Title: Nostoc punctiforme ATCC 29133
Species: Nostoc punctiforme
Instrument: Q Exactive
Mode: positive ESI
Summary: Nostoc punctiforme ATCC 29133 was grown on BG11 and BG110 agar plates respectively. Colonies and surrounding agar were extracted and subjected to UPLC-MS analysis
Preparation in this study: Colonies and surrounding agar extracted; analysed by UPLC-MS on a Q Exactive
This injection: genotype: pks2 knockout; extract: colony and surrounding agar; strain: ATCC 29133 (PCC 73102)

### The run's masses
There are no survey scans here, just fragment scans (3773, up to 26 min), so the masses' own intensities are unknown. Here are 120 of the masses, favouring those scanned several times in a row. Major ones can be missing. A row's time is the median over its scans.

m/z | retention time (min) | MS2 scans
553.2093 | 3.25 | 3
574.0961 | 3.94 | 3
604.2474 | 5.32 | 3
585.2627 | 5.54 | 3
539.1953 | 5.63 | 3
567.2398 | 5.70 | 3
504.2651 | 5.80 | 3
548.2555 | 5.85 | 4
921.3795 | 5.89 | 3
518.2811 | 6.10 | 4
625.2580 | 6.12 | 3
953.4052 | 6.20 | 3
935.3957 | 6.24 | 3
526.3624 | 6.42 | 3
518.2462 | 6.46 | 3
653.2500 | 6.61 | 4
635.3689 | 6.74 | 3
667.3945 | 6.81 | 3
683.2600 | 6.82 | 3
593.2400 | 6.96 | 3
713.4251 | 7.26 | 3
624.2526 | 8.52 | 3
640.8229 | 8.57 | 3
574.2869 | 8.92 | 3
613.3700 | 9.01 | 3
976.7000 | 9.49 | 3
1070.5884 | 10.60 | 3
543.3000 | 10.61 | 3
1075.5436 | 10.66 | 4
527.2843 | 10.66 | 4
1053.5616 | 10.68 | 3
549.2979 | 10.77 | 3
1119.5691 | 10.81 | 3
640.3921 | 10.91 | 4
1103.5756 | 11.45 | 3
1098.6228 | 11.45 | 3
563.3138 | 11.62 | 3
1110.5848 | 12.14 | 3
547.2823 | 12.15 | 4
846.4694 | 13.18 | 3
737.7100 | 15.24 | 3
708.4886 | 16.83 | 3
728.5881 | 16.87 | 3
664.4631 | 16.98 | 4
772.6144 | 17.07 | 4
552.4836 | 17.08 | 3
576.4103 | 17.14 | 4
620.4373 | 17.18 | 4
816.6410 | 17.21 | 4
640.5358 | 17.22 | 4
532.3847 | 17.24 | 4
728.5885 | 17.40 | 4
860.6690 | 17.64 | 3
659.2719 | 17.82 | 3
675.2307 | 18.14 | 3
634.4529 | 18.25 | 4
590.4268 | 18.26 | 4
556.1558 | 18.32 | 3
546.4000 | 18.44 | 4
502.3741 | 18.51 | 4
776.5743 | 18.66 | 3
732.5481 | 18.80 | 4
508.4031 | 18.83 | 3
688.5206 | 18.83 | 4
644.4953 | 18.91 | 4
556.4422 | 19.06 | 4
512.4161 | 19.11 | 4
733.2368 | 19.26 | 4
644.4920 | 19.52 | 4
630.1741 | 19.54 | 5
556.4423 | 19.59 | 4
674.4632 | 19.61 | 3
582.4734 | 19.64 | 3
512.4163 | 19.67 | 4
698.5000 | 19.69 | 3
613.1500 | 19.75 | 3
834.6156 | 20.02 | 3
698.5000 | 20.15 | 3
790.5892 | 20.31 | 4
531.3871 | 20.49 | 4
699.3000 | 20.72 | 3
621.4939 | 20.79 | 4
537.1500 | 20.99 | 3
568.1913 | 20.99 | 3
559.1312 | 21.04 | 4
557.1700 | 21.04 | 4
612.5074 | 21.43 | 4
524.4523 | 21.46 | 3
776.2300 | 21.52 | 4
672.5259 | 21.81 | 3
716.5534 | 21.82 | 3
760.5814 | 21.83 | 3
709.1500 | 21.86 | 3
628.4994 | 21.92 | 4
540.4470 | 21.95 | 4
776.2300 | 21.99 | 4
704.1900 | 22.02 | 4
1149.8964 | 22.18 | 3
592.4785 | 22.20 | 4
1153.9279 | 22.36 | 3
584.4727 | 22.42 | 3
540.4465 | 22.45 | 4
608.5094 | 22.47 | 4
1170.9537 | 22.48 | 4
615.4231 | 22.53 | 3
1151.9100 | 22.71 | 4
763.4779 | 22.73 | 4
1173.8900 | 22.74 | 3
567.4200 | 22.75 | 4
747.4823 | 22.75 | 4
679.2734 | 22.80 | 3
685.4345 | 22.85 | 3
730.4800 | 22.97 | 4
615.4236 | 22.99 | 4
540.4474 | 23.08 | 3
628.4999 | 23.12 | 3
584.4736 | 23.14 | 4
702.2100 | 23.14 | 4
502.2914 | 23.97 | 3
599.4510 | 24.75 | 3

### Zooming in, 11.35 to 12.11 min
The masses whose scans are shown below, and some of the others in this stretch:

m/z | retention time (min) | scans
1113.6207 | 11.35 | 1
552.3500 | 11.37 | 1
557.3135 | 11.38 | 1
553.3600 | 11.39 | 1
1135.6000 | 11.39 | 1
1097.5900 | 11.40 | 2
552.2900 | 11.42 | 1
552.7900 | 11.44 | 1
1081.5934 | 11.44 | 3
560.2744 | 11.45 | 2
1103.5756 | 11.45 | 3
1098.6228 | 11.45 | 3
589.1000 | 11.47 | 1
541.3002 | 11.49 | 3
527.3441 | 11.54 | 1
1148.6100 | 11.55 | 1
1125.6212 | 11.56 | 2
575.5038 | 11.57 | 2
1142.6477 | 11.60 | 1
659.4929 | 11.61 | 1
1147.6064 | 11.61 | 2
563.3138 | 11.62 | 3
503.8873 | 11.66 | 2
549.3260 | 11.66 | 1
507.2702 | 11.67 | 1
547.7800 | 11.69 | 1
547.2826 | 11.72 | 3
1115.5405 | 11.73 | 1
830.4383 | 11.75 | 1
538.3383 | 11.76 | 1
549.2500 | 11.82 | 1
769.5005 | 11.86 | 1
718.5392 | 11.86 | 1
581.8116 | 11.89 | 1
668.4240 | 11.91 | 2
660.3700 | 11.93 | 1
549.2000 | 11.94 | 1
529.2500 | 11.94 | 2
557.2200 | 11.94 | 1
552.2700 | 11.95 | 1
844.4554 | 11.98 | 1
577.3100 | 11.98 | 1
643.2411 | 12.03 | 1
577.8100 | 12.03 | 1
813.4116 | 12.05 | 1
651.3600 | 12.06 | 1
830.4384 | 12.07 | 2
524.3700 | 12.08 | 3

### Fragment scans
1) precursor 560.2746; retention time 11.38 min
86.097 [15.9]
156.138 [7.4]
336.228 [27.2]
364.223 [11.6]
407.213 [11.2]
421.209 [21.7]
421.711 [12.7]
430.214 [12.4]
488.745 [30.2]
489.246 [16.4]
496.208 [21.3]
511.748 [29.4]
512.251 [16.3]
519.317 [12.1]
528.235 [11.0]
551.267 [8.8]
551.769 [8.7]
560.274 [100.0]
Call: Fragments with one fitting formula: 86.097 C5H12N+.

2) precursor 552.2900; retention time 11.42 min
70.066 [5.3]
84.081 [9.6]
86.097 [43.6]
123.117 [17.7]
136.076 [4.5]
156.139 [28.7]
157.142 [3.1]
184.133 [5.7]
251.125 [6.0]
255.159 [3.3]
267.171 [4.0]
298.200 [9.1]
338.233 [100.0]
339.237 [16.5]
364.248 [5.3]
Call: Fragments with one fitting formula: 123.117 C9H15+, 86.097 C5H12N+, 84.081 C5H10N+, 70.066 C4H8N+.

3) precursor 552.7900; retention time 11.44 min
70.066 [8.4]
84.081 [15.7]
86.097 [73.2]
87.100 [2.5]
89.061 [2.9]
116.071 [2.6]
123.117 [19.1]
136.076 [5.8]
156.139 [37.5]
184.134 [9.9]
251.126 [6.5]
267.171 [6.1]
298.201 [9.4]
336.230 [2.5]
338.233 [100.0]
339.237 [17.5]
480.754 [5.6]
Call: Fragments with one fitting formula: 123.117 C9H15+, 86.097 C5H12N+, 84.081 C5H10N+, 70.066 C4H8N+.

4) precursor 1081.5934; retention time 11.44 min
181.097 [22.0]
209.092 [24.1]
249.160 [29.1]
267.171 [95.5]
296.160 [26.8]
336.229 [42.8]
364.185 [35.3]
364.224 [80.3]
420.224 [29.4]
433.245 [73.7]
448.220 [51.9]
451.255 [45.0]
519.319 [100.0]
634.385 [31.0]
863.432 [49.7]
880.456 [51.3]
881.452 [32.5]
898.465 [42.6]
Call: [M+H]+, C53H80N10O14, CCCC(=O)NC(C(=O)NC1COC(=O)C2CCCN2C(=O)C(Cc2ccc(O)cc2)NC(=O)C(CC(N)=O)NC(=O)CNC(=O)C(CC(C)C)NC(=O)CC(=O)C(CC(C)C)NC(=O)C2CC(C)CN2C1=O)C(C)CC, nostopeptolide A1 [level 2] A positional isomer or stereoisomer could give the same spectrum. Belongs to Organic acids and derivatives / Peptidomimetics.
Peak formulas, by exact mass: 209.092 C10H13N2O3+ | 181.097 C9H13N2O2+

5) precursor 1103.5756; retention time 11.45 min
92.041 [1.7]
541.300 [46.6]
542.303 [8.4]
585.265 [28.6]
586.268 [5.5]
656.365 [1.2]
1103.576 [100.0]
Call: Elutes with scan 4, and the two masses fit one molecule, C53H80N10O14, as [M+H]+ there and [M+Na]+ here. So this ion is probably C53H80N10NaO14+.

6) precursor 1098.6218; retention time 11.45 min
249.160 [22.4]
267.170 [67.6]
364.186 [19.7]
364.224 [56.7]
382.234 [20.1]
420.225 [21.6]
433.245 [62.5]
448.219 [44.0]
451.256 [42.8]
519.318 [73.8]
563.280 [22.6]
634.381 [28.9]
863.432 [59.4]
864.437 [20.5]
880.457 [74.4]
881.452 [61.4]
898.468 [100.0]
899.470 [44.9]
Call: Appears at about the same time as scan 4, and the two masses fit one molecule, C53H80N10O14, as [M+H]+ there and [M+NH4]+ here. [M+NH4]+ of C53H80N10O14; a weak lead is nostopeptolide A1, CCCC(=O)NC(C(=O)NC1COC(=O)C2CCCN2C(=O)C(Cc2ccc(O)cc2)NC(=O)C(CC(N)=O)NC(=O)CNC(=O)C(CC(C)C)NC(=O)CC(=O)C(CC(C)C)NC(=O)C2CC(C)CN2C1=O)C(C)CC or something close to it. (p = 0.65) Likely class: Peptidomimetics.

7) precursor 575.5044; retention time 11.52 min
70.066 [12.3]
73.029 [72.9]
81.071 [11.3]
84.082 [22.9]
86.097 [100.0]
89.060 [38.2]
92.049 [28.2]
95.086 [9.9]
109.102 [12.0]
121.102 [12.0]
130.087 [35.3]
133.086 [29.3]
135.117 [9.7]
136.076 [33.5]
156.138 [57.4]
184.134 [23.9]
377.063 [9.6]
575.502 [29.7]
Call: Fragments with one fitting formula: 135.117 C10H15+, 121.102 C9H13+, 109.102 C8H13+, 95.086 C7H11+, 89.060 C4H9O2+, 86.097 C5H12N+, 84.082 C5H10N+, 81.071 C6H9+, 73.029 C3H5O2+, 70.066 C4H8N+.

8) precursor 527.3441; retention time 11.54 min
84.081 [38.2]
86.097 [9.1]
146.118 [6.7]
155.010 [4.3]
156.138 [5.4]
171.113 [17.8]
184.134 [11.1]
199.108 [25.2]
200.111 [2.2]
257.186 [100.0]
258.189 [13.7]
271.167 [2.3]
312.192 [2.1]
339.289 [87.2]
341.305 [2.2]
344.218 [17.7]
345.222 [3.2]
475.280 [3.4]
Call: Fragments with one fitting formula: 86.097 C5H12N+, 84.081 C5H10N+.

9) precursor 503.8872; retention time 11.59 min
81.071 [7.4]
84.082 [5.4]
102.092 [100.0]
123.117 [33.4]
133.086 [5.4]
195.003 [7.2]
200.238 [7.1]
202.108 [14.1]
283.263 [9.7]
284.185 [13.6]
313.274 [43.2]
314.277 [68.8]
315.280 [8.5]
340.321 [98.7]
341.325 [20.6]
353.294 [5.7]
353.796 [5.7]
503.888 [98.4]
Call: Fragments with one fitting formula: 123.117 C9H15+, 84.082 C5H10N+, 81.071 C6H9+.

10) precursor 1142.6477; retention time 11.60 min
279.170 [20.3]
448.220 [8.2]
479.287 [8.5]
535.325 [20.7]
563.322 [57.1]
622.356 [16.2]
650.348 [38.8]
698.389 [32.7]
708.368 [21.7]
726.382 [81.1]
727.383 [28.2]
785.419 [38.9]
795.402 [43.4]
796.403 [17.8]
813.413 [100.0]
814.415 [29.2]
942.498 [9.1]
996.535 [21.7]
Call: Unassigned.

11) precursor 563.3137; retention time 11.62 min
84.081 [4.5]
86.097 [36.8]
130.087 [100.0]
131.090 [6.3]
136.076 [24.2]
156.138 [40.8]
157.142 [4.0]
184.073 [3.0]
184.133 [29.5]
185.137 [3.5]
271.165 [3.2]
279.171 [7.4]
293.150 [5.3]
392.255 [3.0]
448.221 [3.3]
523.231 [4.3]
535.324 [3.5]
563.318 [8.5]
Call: Fragments with one fitting formula: 86.097 C5H12N+. Formula candidates: C30H47N2O6S+ 0.19.

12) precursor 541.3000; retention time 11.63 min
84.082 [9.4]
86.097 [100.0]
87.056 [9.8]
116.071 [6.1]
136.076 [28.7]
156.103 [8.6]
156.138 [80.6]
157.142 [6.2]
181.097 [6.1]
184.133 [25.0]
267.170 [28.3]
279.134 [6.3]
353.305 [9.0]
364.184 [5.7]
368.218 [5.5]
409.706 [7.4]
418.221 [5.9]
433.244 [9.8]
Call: Fragments with one fitting formula: 116.071 C5H10NO2+, 87.056 C3H7N2O+, 86.097 C5H12N+, 84.082 C5H10N+.

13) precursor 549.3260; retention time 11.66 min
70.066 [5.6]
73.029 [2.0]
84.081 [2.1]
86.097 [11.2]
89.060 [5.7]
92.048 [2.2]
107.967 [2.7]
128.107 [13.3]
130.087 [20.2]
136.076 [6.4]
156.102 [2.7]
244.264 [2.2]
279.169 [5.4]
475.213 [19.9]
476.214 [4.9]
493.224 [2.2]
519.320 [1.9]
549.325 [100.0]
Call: Fragments with one fitting formula: 89.060 C4H9O2+, 86.097 C5H12N+, 84.081 C5H10N+, 73.029 C3H5O2+, 70.066 C4H8N+.

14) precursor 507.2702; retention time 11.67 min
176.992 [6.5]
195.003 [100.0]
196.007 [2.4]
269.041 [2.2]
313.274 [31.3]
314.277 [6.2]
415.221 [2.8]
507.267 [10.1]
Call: Probably LPG 16:0, C22H45O9P, as [M+Na]+. (p = 0.88).
Peak formulas, by exact mass: 507.267 C22H45NaO9P+ (precursor) | 313.274 C19H37O3+ | 195.003 C3H9NaO6P+ | 176.992 C3H7NaO5P+

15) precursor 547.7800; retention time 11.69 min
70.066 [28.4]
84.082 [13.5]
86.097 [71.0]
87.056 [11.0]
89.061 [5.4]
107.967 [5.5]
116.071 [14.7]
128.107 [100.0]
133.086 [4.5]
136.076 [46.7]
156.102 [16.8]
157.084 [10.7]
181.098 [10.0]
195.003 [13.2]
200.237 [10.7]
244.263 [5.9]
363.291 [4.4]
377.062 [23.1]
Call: Fragments with one fitting formula: 116.071 C5H10NO2+, 89.061 C4H9O2+, 87.056 C3H7N2O+, 86.097 C5H12N+, 84.082 C5H10N+, 70.066 C4H8N+.

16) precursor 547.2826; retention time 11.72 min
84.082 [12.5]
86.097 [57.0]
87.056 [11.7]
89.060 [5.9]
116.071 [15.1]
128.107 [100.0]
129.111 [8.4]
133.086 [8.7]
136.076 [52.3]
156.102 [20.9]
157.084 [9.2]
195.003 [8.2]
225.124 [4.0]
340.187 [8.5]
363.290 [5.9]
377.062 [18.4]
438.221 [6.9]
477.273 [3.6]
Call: Fragments with one fitting formula: 116.071 C5H10NO2+, 89.060 C4H9O2+, 87.056 C3H7N2O+, 86.097 C5H12N+, 84.082 C5H10N+.

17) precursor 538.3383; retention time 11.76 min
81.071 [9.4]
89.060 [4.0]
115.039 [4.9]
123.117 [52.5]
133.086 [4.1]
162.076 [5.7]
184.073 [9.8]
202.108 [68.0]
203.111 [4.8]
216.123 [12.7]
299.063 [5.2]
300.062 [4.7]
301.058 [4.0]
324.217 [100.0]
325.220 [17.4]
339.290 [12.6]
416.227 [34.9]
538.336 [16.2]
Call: Fragments with one fitting formula: 123.117 C9H15+, 81.071 C6H9+.

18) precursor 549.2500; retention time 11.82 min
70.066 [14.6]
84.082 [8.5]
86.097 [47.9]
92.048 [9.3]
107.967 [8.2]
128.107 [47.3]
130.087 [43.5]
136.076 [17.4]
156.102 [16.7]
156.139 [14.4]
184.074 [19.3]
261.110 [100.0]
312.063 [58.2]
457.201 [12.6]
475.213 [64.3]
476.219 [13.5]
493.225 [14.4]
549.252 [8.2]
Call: Fragments with one fitting formula: 86.097 C5H12N+, 84.082 C5H10N+, 70.066 C4H8N+.

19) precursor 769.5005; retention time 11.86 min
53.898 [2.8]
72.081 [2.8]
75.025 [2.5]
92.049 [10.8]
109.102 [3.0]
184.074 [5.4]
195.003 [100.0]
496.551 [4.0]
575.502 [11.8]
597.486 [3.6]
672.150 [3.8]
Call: Best ion formula, uncertain: C40H75NaO10P+.
Peak formulas, by exact mass: 195.003 C3H9NaO6P+

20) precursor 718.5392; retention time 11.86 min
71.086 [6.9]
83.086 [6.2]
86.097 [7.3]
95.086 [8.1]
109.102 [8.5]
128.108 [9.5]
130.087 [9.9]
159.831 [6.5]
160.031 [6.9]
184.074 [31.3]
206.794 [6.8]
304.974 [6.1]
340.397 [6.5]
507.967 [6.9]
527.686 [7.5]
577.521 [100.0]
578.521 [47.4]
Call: Ion formula C39H77NO8P+; adduct and structure open. (p = 1.00). Likely class: Glycerophospholipids.
Peak formulas, by exact mass: 577.521 C37H69O4+ | 340.397 C23H50N+ | 184.074 C5H15NO4P+ | 130.087 C6H12NO2+ | 128.108 C7H14NO+ | 109.102 C8H13+ | 95.086 C7H11+ | 86.097 C5H12N+ | 83.086 C6H11+ | 71.086 C5H11+

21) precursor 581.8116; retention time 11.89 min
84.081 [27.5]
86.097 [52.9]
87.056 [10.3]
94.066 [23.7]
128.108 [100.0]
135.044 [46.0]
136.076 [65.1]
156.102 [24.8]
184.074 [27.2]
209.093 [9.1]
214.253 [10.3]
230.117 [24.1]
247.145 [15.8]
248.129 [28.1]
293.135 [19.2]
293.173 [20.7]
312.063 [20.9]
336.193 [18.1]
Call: Fragments with one fitting formula: 94.066 C6H8N+, 87.056 C3H7N2O+, 86.097 C5H12N+, 84.081 C5H10N+.

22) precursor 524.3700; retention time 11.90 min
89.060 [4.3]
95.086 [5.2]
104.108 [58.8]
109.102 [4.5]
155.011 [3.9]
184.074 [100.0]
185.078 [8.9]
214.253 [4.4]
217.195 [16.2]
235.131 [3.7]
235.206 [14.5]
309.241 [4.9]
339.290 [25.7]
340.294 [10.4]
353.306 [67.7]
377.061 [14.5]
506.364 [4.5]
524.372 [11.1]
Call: LPC 18:0, C26H54NO7P, [M+H]+; lysophosphatidylcholine by its class-specific fragments.
Peak formulas, by exact mass: 524.372 C26H55NO7P+ (precursor) | 506.364 C26H53NO6P+ | 353.306 C22H41O3+ | 339.290 C21H39O3+ | 235.206 C16H27O+ | 217.195 C16H25+ | 214.253 C14H32N+ | 184.074 C5H15NO4P+ | 109.102 C8H13+ | 104.108 C5H14NO+ | 95.086 C7H11+

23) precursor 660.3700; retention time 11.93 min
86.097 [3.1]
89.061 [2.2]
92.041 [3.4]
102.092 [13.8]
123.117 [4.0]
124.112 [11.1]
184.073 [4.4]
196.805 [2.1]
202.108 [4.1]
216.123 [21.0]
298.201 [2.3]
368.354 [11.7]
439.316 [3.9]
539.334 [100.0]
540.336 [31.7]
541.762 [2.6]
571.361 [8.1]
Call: Fragments with one fitting formula: 124.112 C8H14N+. Formula candidates: C34H55NNaO10+ 0.09.

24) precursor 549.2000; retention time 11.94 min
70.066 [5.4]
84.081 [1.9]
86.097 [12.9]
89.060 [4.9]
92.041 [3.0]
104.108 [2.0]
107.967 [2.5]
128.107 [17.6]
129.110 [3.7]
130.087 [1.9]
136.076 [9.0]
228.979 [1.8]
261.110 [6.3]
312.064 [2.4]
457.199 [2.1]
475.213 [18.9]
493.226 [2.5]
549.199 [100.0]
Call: Fragments with one fitting formula: 104.108 C5H14NO+, 89.060 C4H9O2+, 86.097 C5H12N+, 84.081 C5H10N+, 70.066 C4H8N+.

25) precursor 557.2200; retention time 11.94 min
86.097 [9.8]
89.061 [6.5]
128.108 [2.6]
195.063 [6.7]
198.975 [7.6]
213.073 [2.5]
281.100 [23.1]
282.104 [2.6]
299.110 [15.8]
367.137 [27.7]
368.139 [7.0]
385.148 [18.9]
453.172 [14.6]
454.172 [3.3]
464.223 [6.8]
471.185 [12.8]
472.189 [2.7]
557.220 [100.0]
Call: Fragments with one fitting formula: 89.061 C4H9O2+, 86.097 C5H12N+.

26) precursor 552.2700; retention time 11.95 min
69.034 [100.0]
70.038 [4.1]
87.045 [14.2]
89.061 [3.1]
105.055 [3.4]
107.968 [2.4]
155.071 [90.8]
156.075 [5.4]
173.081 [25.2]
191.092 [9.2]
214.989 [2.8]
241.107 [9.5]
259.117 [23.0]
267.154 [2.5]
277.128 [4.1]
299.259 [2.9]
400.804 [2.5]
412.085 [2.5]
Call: [M+NH4]+ of C24H38O13, probably CC(O)CC(=O)OC(C)CC(=O)OC(C)CC(=O)OC(C)CC(=O)OC(C)CC(=O)OC(C)CC(=O)O. (p = 0.78). Likely class: Carboxylic acids and derivatives.
Peak formulas, by exact mass: 277.128 C12H21O7+ | 259.117 C12H19O6+ | 241.107 C12H17O5+ | 191.092 C8H15O5+ | 173.081 C8H13O4+ | 155.071 C8H11O3+ | 87.045 C4H7O2+ | 69.034 C4H5O+
Candidates for C24H38O13 [M+NH4]+, with the chance of each: CC(O)CC(=O)OC(C)CC(=O)OC(C)CC(=O)OC(C)CC(=O)OC(C)CC(=O)OC(C)CC(=O)O 0.78 | not listed 0.22

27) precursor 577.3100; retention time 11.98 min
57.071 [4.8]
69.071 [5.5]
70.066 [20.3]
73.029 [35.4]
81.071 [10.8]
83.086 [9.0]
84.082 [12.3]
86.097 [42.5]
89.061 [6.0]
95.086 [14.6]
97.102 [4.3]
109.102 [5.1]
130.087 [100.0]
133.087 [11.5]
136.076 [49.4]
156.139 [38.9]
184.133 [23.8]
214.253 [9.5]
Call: Fragments with one fitting formula: 109.102 C8H13+, 95.086 C7H11+, 89.061 C4H9O2+, 86.097 C5H12N+, 84.082 C5H10N+, 83.086 C6H11+, 81.071 C6H9+, 73.029 C3H5O2+, 70.066 C4H8N+, 69.071 C5H9+.

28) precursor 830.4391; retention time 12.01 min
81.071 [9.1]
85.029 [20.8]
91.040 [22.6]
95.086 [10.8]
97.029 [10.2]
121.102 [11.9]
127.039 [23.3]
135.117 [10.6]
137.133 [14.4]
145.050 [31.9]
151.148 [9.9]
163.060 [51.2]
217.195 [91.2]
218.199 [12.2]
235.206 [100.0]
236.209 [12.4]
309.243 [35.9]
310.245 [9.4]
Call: Fragments with one fitting formula: 151.148 C11H19+, 137.133 C10H17+, 135.117 C10H15+, 121.102 C9H13+, 95.086 C7H11+, 91.040 C3H7O3+, 85.029 C4H5O2+, 81.071 C6H9+.

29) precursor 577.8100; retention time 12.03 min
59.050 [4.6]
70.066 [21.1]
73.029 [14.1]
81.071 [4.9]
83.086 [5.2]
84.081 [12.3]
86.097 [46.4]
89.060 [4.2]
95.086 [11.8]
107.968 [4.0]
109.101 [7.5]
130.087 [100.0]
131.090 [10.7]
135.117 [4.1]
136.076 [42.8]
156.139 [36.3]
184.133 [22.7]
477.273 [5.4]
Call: Fragments with one fitting formula: 109.101 C8H13+, 95.086 C7H11+, 86.097 C5H12N+, 84.081 C5H10N+, 83.086 C6H11+, 73.029 C3H5O2+, 70.066 C4H8N+.

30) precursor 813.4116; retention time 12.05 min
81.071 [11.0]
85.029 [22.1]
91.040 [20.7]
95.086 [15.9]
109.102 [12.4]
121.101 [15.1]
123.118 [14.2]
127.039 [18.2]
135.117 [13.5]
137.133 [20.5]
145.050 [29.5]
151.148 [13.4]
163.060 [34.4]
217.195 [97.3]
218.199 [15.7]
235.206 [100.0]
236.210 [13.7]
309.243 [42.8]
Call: Fragments with one fitting formula: 137.133 C10H17+, 135.117 C10H15+, 123.118 C9H15+, 121.101 C9H13+, 109.102 C8H13+, 95.086 C7H11+, 91.040 C3H7O3+, 85.029 C4H5O2+, 81.071 C6H9+.

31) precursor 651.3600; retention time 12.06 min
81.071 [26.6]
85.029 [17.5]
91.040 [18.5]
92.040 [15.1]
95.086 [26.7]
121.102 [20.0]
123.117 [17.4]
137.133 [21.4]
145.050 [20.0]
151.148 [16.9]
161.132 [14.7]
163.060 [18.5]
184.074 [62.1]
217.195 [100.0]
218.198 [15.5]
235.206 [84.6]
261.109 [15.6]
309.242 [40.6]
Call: Fragments with one fitting formula: 151.148 C11H19+, 137.133 C10H17+, 123.117 C9H15+, 121.102 C9H13+, 95.086 C7H11+, 91.040 C3H7O3+, 85.029 C4H5O2+, 81.071 C6H9+.

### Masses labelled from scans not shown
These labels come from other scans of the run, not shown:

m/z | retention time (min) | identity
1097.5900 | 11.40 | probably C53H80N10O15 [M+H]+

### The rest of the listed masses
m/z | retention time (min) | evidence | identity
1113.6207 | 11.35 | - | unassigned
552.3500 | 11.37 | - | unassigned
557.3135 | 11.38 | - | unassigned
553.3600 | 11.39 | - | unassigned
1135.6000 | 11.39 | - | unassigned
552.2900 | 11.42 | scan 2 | unassigned
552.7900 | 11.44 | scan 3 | unassigned
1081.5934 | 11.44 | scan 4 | putatively nostopeptolide A1 or an isomer, C53H80N10O14 [M+H]+
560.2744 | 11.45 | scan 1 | unassigned
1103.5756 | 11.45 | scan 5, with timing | probably [M+Na]+ of the molecule that gives 1081.5934 (putatively nostopeptolide A1 or an isomer)
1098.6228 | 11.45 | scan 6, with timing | probably [M+NH4]+ of the molecule that gives 1081.5934 (putatively nostopeptolide A1 or an isomer)
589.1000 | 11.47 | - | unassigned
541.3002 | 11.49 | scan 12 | unassigned
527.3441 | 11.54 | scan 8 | unassigned
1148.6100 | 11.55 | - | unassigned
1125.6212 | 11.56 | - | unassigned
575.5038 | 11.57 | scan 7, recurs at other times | unassigned (perhaps background, or a peak's tail)
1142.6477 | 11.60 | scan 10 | unassigned
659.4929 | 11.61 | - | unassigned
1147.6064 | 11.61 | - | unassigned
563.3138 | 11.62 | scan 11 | unassigned
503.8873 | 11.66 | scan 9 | unassigned
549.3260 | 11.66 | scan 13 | unassigned
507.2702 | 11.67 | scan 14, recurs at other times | likely LPG 16:0, C22H45O9P [M+Na]+ (perhaps background, or a peak's tail)
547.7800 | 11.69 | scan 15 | unassigned
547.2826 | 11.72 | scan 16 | unassigned
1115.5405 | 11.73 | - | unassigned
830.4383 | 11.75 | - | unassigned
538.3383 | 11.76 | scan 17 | unassigned
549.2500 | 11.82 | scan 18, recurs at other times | unassigned (perhaps background, or a peak's tail)
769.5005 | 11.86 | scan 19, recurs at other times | tentatively C40H75NaO10P+ (perhaps background, or a peak's tail)
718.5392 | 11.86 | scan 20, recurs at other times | C39H77NO8P+ (perhaps background, or a peak's tail)
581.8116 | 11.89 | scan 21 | unassigned
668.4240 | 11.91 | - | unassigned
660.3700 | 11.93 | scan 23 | unassigned
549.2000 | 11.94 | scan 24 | unassigned
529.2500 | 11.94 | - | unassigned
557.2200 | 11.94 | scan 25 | unassigned
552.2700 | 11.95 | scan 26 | likely CC(O)CC(=O)OC(C)CC(=O)OC(C)CC(=O)OC(C)CC(=O)OC(C)CC(=O)OC(C)CC(=O)O, C24H38O13 [M+NH4]+, usually a lab contaminant
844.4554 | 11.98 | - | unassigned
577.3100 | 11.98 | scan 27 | unassigned
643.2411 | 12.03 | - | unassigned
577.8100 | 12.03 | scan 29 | unassigned
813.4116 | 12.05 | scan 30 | unassigned
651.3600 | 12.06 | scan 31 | unassigned
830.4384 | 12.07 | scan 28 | unassigned
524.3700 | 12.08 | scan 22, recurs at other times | LPC 18:0, C26H54NO7P [M+H]+ (perhaps background, or a peak's tail)

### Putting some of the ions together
- At 11.44 min, 3 masses probably come from one molecule, putatively nostopeptolide A1 or an isomer (C53H80N10O14): 1081.5934 [M+H]+, 1103.5756 [M+Na]+ and 1098.6228 [M+NH4]+.